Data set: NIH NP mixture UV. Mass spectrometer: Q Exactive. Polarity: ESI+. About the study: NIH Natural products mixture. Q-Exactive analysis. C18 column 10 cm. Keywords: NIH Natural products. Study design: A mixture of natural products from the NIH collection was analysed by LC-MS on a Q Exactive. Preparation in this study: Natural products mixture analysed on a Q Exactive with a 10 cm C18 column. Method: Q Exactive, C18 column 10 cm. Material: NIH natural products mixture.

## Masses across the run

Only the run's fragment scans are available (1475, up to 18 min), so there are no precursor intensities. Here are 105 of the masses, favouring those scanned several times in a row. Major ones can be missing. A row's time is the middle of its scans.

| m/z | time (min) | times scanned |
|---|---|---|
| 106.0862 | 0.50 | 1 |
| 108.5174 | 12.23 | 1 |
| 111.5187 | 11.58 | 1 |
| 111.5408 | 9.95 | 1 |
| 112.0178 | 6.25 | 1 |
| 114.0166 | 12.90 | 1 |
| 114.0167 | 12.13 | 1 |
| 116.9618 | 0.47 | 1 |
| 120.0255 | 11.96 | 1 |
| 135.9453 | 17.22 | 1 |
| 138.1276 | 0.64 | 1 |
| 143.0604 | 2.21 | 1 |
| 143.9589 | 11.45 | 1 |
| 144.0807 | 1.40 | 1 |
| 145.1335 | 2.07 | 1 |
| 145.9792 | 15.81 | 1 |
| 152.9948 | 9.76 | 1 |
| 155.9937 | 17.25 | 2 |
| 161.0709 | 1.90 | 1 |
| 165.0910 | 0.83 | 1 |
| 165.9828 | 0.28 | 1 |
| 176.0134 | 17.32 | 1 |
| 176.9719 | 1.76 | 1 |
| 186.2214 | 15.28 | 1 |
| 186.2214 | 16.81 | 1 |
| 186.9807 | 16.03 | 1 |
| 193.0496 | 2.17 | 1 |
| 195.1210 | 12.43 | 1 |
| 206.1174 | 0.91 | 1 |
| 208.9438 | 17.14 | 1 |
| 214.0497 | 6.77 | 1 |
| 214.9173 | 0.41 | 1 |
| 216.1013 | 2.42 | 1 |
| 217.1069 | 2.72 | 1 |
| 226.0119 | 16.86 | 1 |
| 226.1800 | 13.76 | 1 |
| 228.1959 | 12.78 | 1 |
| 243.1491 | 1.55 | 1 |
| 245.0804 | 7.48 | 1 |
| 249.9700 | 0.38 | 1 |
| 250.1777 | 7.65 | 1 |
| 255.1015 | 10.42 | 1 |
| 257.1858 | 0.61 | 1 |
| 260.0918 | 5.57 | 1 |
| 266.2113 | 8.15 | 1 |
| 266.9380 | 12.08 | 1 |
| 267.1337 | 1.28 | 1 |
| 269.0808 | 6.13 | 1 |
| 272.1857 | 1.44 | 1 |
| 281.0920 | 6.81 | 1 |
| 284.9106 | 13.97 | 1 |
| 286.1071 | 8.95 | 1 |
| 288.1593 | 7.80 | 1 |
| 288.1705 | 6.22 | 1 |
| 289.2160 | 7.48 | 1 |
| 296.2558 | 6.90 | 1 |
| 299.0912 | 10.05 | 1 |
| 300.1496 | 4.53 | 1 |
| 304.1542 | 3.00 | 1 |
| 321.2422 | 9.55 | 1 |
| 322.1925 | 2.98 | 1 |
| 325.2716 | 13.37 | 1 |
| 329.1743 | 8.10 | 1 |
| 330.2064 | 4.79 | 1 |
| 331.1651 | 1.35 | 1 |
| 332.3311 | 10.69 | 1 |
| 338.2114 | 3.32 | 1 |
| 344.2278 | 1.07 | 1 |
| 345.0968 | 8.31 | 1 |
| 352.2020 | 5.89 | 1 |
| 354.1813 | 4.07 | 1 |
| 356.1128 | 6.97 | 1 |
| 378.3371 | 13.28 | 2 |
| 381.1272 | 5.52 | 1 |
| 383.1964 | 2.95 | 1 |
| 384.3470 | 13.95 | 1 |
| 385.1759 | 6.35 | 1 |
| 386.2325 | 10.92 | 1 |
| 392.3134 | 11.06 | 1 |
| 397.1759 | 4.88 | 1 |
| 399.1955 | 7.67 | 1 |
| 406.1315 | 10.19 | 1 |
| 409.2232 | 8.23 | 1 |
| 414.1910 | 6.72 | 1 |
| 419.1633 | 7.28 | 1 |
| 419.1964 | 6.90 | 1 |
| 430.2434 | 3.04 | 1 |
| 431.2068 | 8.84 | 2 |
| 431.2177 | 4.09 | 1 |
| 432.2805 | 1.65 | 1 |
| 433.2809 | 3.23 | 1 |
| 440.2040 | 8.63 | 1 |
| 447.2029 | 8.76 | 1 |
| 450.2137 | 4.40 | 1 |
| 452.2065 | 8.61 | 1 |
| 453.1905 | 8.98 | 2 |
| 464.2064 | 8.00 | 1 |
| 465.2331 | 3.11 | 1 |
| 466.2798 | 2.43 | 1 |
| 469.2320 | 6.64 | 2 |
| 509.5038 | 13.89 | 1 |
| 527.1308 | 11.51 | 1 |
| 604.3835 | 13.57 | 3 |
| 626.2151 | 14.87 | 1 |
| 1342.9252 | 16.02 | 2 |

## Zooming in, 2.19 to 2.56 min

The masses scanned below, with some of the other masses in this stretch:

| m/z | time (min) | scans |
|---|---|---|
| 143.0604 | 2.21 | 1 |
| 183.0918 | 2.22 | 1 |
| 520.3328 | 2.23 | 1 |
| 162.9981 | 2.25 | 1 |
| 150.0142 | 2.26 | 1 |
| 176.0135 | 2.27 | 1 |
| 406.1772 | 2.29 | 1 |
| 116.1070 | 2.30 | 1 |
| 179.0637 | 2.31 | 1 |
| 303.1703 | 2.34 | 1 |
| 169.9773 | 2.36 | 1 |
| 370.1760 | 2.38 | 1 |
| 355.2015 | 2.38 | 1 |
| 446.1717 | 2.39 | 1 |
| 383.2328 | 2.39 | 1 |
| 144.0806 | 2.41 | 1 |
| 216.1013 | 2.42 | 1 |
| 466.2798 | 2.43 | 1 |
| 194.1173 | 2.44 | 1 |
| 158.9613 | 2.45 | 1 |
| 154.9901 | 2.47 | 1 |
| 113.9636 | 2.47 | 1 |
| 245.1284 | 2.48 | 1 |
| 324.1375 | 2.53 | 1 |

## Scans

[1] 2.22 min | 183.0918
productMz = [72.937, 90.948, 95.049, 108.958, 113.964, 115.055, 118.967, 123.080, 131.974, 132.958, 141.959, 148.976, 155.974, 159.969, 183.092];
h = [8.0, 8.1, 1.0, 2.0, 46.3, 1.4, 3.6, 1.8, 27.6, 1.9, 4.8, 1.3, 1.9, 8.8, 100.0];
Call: Likely inorganic or metal-containing ion. Confidence 0.80.

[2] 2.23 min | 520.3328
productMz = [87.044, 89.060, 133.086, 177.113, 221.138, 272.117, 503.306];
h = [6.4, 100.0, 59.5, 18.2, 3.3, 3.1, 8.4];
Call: Neutral losses: H3N (ammonia) to 503.306. C22H46O12, seen as [M+NH4]+. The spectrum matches undecaethylene glycol, OCCOCCOCCOCCOCCOCCOCCOCCOCCOCCOCCO (MSI level 2).

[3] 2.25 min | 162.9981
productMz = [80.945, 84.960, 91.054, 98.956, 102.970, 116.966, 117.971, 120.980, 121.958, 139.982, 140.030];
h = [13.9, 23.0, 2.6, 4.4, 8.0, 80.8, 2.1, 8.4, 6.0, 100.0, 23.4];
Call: Likely inorganic or metal-containing ion. Confidence 0.80.

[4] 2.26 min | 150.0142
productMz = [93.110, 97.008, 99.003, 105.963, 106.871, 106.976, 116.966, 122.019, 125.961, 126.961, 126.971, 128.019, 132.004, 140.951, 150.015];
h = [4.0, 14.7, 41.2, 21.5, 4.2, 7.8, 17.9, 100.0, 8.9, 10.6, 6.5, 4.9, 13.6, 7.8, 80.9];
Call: Mass differences fit H2O to 132.004, CO to 122.019.

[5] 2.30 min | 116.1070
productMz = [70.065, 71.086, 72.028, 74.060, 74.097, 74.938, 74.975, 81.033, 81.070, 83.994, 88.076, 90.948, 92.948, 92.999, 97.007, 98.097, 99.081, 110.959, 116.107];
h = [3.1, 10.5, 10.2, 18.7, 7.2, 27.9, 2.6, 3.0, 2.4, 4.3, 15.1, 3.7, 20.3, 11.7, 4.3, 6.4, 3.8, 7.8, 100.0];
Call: Mass differences fit C2H4 to 88.076, C2H2O to 74.097, C3H6 to 74.060, CH3NO to 71.086. Assigned product ions: 99.081 C6H11O+, 98.097 C6H12N+, 88.076 C4H10NO+, 74.097 C4H12N+, 74.060 C3H8NO+, 71.086 C5H11+. Composition C6H14NO+; not identified further.

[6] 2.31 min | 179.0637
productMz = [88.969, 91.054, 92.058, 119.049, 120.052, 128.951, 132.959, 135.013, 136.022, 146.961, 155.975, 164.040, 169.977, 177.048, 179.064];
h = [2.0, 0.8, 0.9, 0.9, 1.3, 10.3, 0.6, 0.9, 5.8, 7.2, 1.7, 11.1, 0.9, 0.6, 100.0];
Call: Ion formula probably C9H11N2S+. The call may need more than this one scan.

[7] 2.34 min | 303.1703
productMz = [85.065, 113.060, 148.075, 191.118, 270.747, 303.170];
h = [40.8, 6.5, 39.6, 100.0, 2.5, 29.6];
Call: Assigned product ions: 191.118 C11H15N2O+, 85.065 C5H9O+. C17H23N2O3+; most likely C17H22N2O3 as [M+H]+. No structure assigned. Confidence 0.98.

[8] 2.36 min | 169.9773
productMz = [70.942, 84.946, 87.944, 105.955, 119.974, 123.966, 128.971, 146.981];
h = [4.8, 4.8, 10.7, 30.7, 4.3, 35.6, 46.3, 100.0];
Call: Likely inorganic or metal-containing ion. Confidence 0.80.

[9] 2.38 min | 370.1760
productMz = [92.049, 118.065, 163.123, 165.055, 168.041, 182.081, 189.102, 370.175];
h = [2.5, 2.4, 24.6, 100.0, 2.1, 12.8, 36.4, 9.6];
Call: Fragment formulas: 189.102 C11H13N2O+, 182.081 C9H12NO3+, 165.055 C9H9O3+, 163.123 C10H15N2+. C20H24N3O4+; most likely C20H23N3O4 as [M+H]+. No structure assigned. Confidence 0.97.

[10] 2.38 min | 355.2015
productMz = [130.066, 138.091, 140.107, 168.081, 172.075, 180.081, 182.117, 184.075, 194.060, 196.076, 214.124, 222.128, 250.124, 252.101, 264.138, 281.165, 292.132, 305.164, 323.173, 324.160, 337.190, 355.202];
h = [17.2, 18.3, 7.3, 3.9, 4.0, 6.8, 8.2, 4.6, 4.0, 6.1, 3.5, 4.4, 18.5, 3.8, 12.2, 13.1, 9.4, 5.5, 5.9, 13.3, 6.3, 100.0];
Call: Mass differences fit H2O to 337.190, CH5N to 324.160, C3H9NO2 to 264.138. Peaks explained: 324.160 C20H22NO3+, 281.165 C18H21N2O+, 138.091 C8H12NO+, 130.066 C9H8N+. Composition C21H27N2O3+; not identified further. Confidence 1.00.

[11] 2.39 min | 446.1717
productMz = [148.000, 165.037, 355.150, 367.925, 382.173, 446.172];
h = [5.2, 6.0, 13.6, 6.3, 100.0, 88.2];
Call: Tentative formulas, best first: C15H33N3O8PS+ 0.27.

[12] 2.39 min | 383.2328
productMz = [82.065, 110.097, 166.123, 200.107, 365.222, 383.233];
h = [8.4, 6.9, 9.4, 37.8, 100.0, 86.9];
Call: C23H31N2O3+; most likely C23H30N2O3 as [M+H]+. No structure assigned. Confidence 0.90.

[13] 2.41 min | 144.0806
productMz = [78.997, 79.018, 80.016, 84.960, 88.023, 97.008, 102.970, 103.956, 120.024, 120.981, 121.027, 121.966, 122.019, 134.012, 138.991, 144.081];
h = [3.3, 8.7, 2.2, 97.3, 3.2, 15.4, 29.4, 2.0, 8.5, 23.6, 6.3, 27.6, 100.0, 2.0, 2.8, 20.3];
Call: Ion formula probably C10H10N+. The call may need more than this one scan. Some main peaks are unassigned, so the spectrum may be mixed.

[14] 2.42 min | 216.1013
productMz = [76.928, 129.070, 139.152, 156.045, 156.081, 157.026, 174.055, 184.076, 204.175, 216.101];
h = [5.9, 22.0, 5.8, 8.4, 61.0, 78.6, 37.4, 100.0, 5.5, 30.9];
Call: Mass differences fit CH4O to 184.076, C3H6 to 174.055, C2H4O2 to 156.081.

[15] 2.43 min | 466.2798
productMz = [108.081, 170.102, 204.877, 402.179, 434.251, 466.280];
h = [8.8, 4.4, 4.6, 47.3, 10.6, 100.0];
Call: Ion formula probably C25H40NO7+.

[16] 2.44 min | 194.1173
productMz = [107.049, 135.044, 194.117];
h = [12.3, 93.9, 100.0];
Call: Assigned product ions: 135.044 C8H7O2+, 107.049 C7H7O+. Composition C11H16NO2+; not identified further. Confidence 0.99.

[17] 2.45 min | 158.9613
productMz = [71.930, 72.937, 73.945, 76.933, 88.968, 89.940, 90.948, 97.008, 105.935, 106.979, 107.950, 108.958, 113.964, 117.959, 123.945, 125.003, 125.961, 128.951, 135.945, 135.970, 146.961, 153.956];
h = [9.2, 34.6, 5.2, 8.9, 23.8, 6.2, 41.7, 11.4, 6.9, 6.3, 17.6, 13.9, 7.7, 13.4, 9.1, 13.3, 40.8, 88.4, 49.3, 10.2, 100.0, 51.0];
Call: Likely salt cluster ion. Confidence 0.80.

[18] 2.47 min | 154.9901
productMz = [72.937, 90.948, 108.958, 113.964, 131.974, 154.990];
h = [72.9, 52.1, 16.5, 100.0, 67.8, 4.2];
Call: Likely inorganic or metal-containing ion. Confidence 0.80.

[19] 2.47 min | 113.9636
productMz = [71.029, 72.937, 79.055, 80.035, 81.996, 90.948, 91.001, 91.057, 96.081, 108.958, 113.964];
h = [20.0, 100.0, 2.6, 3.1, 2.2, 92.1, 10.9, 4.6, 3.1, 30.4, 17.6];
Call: Probably not a sample metabolite as such: iron adduct ion, FeC2H4NO+. Confidence 0.97.

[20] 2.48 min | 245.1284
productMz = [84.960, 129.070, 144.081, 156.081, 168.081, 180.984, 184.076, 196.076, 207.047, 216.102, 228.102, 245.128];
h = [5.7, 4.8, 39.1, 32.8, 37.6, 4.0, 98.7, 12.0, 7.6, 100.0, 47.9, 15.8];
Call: Assigned product ions: 228.102 C14H14NO2+, 216.102 C13H14NO2+, 184.076 C12H10NO+, 168.081 C12H10N+, 156.081 C11H10N+, 144.081 C10H10N+. Formula only (level 4): C14H16N2O2, [M+H]+.

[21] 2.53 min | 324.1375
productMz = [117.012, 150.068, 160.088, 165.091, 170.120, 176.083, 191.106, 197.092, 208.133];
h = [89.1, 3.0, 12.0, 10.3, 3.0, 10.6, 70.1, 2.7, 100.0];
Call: Assigned ions: 208.133 C12H18NO2+, 191.106 C12H15O2+, 165.091 C10H13O2+, 117.012 C3H5N2OS+. Best formula C15H21N3O3S as [M+H]+; not identified further.

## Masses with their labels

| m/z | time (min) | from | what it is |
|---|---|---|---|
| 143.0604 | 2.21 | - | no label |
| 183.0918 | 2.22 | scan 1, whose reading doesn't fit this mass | no label |
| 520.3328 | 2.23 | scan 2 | putatively undecaethylene glycol, C22H46O12 [M+NH4]+, usually a lab contaminant |
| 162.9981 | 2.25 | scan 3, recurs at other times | probably an inorganic or metal-containing ion (perhaps background, or a peak's tail) |
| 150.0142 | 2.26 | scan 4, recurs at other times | no label (perhaps background, or a peak's tail) |
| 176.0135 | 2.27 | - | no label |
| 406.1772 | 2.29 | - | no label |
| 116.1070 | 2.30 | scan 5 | probably C6H14NO+ |
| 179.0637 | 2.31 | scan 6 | tentatively C9H11N2S+ |
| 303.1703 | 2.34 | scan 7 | probably C17H22N2O3 [M+H]+ |
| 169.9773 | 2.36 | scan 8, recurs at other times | probably an inorganic or metal-containing ion (perhaps background, or a peak's tail) |
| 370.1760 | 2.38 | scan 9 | probably C20H23N3O4 [M+H]+ |
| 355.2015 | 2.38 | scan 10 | C21H27N2O3+ |
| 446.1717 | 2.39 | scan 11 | no label |
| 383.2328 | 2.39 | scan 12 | probably C23H30N2O3 [M+H]+ |
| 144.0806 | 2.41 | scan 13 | tentatively C10H10N+ (the spectrum may be mixed) |
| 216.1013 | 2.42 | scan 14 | no label |
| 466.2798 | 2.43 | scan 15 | tentatively C25H40NO7+ |
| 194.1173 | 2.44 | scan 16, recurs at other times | C11H16NO2+ (perhaps background, or a peak's tail) |
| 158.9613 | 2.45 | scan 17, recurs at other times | probably a salt cluster ion (perhaps background, or a peak's tail) |
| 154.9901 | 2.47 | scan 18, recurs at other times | probably an inorganic or metal-containing ion (perhaps background, or a peak's tail) |
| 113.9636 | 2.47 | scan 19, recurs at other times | probably an iron adduct ion (perhaps background, or a peak's tail) |
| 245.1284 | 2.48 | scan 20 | probably C14H16N2O2 [M+H]+ |
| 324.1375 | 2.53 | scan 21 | probably C15H21N3O3S [M+H]+ |